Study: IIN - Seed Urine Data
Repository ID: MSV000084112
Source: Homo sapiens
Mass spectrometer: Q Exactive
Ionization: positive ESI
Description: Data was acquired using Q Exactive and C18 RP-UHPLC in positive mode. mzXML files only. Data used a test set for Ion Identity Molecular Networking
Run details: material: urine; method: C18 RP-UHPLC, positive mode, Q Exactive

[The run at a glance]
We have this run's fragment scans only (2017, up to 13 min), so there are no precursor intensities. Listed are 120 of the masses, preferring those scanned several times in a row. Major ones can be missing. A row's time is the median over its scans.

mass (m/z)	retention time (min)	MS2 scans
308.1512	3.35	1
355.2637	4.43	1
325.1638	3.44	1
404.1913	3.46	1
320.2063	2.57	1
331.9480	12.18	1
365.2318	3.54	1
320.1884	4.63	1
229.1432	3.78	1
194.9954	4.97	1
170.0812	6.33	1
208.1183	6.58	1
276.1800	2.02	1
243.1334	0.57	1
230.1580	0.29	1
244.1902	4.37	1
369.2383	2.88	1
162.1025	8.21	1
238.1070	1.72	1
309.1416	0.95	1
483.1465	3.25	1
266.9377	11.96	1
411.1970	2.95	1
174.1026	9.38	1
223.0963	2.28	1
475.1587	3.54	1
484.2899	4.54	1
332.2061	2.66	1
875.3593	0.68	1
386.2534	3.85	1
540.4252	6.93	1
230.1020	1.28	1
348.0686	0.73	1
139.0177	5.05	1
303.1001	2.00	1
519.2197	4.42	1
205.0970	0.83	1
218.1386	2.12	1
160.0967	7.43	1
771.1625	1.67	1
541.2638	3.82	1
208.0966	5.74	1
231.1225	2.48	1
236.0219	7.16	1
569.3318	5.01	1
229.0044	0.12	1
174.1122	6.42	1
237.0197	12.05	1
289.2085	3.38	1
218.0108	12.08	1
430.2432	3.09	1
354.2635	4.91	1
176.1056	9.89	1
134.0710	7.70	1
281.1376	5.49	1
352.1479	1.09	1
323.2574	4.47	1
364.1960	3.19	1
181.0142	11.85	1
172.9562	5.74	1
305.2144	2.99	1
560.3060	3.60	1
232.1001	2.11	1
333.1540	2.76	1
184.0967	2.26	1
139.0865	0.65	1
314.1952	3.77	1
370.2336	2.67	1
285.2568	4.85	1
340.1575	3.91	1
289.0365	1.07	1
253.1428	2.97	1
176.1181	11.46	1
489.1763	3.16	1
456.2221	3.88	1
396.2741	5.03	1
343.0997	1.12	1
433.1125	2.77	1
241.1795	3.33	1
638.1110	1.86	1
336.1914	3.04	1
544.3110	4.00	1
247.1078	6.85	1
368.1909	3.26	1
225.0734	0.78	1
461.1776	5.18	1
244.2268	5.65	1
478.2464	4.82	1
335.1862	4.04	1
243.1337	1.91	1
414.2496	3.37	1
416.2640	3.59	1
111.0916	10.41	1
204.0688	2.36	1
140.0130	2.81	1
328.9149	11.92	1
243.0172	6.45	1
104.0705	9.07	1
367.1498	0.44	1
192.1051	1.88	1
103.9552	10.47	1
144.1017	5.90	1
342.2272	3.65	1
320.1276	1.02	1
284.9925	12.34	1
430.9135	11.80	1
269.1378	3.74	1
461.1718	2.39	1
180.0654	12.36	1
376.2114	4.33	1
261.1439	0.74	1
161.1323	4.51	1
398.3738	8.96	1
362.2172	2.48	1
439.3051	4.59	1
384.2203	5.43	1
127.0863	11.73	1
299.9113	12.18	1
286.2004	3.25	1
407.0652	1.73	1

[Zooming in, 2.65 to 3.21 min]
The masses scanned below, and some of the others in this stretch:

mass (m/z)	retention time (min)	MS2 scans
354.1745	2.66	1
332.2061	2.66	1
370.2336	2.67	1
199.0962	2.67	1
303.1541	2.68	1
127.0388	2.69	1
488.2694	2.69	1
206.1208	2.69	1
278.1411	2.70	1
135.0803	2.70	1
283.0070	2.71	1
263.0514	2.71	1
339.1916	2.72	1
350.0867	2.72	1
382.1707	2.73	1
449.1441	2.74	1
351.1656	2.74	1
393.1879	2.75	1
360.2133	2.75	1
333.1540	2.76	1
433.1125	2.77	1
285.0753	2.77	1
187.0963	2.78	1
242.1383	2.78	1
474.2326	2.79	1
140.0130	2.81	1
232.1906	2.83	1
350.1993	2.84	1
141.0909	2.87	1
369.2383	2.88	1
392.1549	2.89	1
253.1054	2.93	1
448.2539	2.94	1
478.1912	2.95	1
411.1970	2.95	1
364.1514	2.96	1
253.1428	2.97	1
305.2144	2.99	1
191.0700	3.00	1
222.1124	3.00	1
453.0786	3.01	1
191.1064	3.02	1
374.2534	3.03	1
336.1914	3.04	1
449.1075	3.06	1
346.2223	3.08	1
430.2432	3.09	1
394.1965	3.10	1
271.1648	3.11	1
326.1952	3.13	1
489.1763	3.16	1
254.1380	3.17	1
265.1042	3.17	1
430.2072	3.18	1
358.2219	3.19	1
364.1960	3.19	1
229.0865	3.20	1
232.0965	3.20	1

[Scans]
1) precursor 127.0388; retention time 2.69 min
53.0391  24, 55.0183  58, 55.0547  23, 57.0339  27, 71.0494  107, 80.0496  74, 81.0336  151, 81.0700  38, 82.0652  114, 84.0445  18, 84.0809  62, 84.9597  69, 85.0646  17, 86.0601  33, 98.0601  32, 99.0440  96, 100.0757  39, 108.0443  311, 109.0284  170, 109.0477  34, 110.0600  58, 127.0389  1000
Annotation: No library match. Formula: undetermined. Mass differences fit H2O to 109.0284, CO to 99.0440, CH2O2 to 81.0336. By mass alone: 109.0284 C6H5O2+, 99.0440 C5H7O2+, 81.0336 C5H5O+, 71.0494 C4H7O+, 55.0183 C3H3O+.

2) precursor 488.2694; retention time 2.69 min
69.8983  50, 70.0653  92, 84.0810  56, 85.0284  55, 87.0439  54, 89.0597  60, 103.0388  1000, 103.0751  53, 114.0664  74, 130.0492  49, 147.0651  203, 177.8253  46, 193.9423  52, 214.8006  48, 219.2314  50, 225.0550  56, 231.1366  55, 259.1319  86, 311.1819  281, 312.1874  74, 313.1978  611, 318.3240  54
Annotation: Likely formula C20H38O12 ([M+NH4]+, ion C20H42NO12+). Confidence 0.84. Class: Carboxylic acids and derivatives. A better scan would help confirm this.
Ranked candidates for C20H38O12 [M+NH4]+: CCOC(=O)COCCOCCOCCOCCOCCOCCOCCOCC(=O)O (in silico) 0.12; COC(=O)CCOCCOCCOCCOCCOCCOCCOCCOCC(=O)O 0.10; COC(=O)COCCOCCOCCOCCOCCOCCOCCOCC(=O)OC 0.03; CC(=O)OCCOCCOCCOCCOCCOCCOCCOCCOCC(=O)O 0.03; none of these 0.72

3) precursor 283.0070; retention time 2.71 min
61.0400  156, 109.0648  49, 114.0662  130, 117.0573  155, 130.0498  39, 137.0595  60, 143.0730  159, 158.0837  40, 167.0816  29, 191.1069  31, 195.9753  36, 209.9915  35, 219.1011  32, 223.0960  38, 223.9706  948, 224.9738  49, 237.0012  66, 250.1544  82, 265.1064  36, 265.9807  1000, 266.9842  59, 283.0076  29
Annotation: Tentatively 5-Bromo-tryptophan, NC(Cc1c[nH]c2ccc(Br)cc12)C(=O)O or a related isomer (C11H11BrN2O2, [M+H]+). Confidence 0.51.
Ranked candidates for C11H11BrN2O2 [M+H]+: 5-Bromo-tryptophan, NC(Cc1c[nH]c2ccc(Br)cc12)C(=O)O 0.22; 2-amino-3-(6-bromo-1H-indol-3-yl)propanoic acid, NC(Cc1c[nH]c2cc(Br)ccc12)C(=O)O 0.18; none of these 0.60

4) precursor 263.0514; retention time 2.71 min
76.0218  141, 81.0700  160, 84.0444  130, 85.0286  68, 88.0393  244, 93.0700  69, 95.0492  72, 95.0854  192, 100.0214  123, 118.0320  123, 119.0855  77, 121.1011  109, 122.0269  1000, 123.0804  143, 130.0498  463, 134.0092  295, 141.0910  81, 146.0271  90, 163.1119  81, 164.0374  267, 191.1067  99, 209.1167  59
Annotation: [M+H]+ of C9H14N2O3S2, probably N-Acetyl-S-(N-allylthiocarbamoyl)-cysteine, C=CCNC(=S)SCC(NC(C)=O)C(=O)O. Confidence 0.71. Class: Carboxylic acids and derivatives.
Ranked candidates for C9H14N2O3S2 [M+H]+: N-Acetyl-S-(N-allylthiocarbamoyl)-cysteine, C=CCNC(=S)SCC(NC(C)=O)C(=O)O 0.71; none of these 0.29

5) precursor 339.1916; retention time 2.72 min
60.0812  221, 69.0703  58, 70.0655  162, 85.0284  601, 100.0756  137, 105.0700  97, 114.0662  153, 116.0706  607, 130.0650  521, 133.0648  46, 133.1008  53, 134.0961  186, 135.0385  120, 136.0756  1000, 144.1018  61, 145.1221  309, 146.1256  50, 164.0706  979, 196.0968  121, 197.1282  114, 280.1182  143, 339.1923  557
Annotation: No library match. Candidate ion formulas, none certain: C17H27N2O5+ 0.29. Mass differences fit C3H9N to 280.1182. By mass alone: 145.1221 C8H17O2+, 136.0756 C8H10NO+, 130.0650 C9H8N+, 116.0706 C5H10NO2+, 85.0284 C4H5O2+.

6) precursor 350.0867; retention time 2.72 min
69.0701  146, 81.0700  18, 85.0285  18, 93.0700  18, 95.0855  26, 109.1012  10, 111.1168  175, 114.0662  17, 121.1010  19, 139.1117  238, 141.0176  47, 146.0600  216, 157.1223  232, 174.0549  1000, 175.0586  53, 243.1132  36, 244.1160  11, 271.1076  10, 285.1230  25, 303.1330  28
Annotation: Likely formula C16H15NO8 ([M+H]+, ion C16H16NO8+). A better scan would help confirm this. Confidence 0.82.

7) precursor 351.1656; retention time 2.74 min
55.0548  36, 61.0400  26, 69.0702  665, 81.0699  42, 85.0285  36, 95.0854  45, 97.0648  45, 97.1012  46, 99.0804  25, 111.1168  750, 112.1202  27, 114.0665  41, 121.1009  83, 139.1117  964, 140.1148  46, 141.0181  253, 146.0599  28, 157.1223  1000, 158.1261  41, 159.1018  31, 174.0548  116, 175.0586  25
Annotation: Tentative composition C15H27O9+. Another ion of the same compound would help confirm this. Confidence 0.55.

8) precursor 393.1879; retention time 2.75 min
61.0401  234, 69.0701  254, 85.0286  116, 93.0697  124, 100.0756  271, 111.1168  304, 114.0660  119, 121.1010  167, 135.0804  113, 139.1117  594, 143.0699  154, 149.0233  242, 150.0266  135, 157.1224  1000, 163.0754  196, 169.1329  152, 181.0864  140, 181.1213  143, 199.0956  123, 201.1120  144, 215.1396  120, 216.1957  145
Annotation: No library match. Candidate ion formulas, none certain: C17H25N6O5+ 0.09. By mass alone: 157.1224 C9H17O2+, 139.1117 C9H15O+, 111.1168 C8H15+, 100.0756 C5H10NO+, 69.0701 C5H9+.

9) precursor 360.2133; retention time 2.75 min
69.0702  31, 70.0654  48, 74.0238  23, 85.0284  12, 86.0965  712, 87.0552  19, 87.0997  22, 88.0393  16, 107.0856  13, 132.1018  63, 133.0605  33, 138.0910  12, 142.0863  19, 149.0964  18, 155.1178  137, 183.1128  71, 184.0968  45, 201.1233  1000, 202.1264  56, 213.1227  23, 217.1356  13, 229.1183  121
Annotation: Tentatively Asp-Ile-Ile, CCC(C)C(NC(=O)C(NC(=O)C(N)CC(=O)O)C(C)CC)C(=O)O or a related isomer (C16H29N3O6, [M+H]+). Confidence 0.51.

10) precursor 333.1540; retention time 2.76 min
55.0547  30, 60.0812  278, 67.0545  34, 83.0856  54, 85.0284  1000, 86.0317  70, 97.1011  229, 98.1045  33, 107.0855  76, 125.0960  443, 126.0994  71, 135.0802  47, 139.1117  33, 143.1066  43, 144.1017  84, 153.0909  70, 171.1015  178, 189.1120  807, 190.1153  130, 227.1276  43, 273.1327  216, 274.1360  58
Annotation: Tentative composition C15H25O8+. Confidence 0.83.

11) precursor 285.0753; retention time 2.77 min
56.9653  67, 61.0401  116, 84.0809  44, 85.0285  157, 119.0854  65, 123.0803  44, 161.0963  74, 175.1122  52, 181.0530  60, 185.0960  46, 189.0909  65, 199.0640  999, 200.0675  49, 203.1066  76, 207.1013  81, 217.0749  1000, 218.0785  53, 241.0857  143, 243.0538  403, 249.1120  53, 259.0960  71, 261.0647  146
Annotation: Likely metal adduct ion. Confidence 0.55.

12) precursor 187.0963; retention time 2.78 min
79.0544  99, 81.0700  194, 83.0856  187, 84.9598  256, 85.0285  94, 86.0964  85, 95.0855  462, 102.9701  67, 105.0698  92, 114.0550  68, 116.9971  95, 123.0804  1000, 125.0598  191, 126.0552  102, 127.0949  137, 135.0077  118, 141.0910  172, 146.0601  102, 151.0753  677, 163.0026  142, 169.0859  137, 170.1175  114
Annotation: Likely formula C9H14O4 ([M+H]+, ion C9H15O4+). Confidence 0.85.

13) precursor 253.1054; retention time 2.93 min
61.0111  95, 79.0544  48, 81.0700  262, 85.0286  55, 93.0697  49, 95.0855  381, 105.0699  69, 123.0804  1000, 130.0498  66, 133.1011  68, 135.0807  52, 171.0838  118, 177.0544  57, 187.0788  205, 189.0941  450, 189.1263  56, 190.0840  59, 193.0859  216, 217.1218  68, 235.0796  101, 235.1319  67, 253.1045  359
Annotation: Tentative composition C11H18NaO5+. Another ion of the same compound would help confirm this. Confidence 0.52.

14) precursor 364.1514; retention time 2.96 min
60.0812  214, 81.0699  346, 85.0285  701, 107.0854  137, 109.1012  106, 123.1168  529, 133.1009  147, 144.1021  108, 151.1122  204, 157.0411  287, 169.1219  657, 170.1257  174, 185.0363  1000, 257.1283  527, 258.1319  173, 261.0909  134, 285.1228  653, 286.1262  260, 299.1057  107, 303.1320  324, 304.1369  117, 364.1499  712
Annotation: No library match. Formula: undetermined. By mass alone: 151.1122 C10H15O+, 123.1168 C9H15+, 85.0285 C4H5O2+, 81.0699 C6H9+, 60.0812 C3H10N+.

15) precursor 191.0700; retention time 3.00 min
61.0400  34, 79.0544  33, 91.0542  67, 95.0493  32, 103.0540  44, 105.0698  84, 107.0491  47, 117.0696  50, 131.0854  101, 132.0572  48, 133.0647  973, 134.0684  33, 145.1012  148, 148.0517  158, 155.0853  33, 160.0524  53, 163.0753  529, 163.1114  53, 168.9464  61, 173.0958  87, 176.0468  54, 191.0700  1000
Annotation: Tentatively 3,4-Dimethoxycinnamic acid, COc1ccc(C=CC(=O)O)cc1OC or a related isomer (C11H12O4, [M+H-H2O]+). Confidence 0.63.
Ranked candidates for C11H12O4 [M+H-H2O]+: 3,4-Dimethoxycinnamic acid, COc1ccc(C=CC(=O)O)cc1OC 0.43; 3,5-Dimethoxycinnamic acid, COc1cc(C=CC(=O)O)cc(OC)c1 0.03; none of these 0.54

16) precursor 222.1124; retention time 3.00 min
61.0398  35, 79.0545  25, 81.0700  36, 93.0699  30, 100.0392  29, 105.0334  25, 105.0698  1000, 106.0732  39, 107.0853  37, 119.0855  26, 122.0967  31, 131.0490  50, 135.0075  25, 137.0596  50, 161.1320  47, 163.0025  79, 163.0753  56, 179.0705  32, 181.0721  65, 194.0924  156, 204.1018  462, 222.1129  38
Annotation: Tentatively O=C(O)CCC(=O)NCCc1ccccc1 (C12H15NO3, [M+H]+). Confidence 0.58.
Ranked candidates for C12H15NO3 [M+H]+: O=C(O)CCC(=O)NCCc1ccccc1 0.58; none of these 0.42

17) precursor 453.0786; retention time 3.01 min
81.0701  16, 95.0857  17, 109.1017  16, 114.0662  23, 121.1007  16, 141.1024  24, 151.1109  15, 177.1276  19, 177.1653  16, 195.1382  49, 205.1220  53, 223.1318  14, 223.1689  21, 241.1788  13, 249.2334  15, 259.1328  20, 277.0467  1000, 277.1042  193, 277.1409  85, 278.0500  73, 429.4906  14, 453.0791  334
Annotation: Likely formula C21H18O10 ([M+Na]+, ion C21H18NaO10+). Confidence 0.91.
Ranked candidates for C21H18O10 [M+Na]+: O=C(O)C1OC(Oc2cc(O)c3c(=O)cc(-c4ccccc4)oc3c2)C(O)C(O)C1O 0.07; daidzein-7-o-glucuronide, O=C(O)C1OC(Oc2ccc3c(=O)c(-c4ccc(O)cc4)coc3c2)C(O)C(O)C1O 0.04; none of these 0.89

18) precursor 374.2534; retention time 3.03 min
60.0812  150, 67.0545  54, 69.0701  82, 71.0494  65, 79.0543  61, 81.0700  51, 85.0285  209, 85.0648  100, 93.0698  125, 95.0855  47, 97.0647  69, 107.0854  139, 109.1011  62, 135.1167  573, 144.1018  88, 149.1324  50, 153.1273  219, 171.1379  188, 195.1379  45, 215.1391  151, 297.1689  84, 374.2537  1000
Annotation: Likely formula C19H35NO6 ([M+H]+, ion C19H36NO6+). Confidence 0.94. Class: Fatty Acyls.

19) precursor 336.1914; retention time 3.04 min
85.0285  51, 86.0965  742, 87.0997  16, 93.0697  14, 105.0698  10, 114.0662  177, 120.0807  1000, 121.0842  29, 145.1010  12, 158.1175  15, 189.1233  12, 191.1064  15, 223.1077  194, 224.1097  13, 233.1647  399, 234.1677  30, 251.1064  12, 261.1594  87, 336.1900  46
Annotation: Likely formula C17H25N3O4 ([M+H]+, ion C17H26N3O4+). Confidence 1.00.
Ranked candidates for C17H25N3O4 [M+H]+: Ile-Phe-Gly, CCC(C)C(N)C(=O)NC(Cc1ccccc1)C(=O)NCC(=O)O 0.48; none of these 0.52

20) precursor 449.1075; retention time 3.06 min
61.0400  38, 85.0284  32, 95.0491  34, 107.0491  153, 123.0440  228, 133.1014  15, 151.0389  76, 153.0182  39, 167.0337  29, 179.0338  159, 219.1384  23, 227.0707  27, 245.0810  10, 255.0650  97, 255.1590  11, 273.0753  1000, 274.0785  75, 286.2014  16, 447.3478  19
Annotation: The ion is C21H21O11+. Confidence 0.99.

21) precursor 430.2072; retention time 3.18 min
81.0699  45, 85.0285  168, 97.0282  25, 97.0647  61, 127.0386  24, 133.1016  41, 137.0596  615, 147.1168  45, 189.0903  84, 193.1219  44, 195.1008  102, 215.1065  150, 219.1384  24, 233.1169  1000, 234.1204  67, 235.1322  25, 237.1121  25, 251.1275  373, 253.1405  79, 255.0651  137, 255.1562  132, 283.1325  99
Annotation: Likely formula C20H28O9 ([M+NH4]+, ion C20H32NO9+). Confidence 0.90.

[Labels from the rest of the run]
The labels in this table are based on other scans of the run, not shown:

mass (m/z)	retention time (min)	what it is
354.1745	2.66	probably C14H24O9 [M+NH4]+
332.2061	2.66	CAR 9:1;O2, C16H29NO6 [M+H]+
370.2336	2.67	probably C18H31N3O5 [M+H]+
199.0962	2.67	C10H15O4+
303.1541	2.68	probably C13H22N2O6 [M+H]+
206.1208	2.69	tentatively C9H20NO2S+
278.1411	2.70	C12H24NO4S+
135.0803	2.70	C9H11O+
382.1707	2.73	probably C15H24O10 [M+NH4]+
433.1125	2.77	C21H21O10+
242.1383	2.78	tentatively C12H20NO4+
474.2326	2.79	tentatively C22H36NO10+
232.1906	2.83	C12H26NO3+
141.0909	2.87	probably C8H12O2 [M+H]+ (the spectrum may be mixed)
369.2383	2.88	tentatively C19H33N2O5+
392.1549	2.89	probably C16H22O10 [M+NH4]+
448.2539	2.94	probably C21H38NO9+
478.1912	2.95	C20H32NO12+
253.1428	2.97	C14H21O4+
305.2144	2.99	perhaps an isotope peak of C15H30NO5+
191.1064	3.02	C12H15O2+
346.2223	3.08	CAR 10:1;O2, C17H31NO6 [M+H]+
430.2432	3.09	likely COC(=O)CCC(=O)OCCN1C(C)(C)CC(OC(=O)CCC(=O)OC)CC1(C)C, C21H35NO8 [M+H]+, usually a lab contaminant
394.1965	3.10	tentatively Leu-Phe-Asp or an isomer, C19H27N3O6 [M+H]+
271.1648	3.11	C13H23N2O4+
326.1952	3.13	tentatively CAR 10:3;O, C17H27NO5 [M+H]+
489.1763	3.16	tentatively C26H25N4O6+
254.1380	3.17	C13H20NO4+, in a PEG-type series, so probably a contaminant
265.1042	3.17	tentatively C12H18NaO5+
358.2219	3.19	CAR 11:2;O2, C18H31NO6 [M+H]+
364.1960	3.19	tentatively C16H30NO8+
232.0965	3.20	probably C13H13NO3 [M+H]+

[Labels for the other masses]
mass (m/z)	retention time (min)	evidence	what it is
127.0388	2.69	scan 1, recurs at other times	unknown (perhaps background, or a peak's tail)
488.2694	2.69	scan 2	probably C20H38O12 [M+NH4]+
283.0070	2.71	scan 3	tentatively 5-Bromo-tryptophan or an isomer, C11H11BrN2O2 [M+H]+
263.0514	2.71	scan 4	likely N-Acetyl-S-(N-allylthiocarbamoyl)-cysteine, C9H14N2O3S2 [M+H]+
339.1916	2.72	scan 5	unknown
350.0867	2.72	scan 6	probably C16H15NO8 [M+H]+
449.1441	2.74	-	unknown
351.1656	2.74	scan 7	tentatively C15H27O9+
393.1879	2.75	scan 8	unknown
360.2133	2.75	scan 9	tentatively Asp-Ile-Ile or an isomer, C16H29N3O6 [M+H]+
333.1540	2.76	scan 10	tentatively C15H25O8+
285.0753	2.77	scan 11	probably a metal adduct ion
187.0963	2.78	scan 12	probably C9H14O4 [M+H]+
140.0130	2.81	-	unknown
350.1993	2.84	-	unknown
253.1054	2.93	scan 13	tentatively C11H18NaO5+
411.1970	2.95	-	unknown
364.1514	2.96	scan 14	unknown
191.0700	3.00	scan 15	tentatively 3,4-Dimethoxycinnamic acid or an isomer, C11H12O4 [M+H-H2O]+
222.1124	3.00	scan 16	tentatively O=C(O)CCC(=O)NCCc1ccccc1, C12H15NO3 [M+H]+
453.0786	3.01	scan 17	probably C21H18O10 [M+Na]+
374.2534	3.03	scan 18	probably C19H35NO6 [M+H]+
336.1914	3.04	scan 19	probably C17H25N3O4 [M+H]+
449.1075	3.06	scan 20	C21H21O11+
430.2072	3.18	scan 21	probably C20H28O9 [M+NH4]+
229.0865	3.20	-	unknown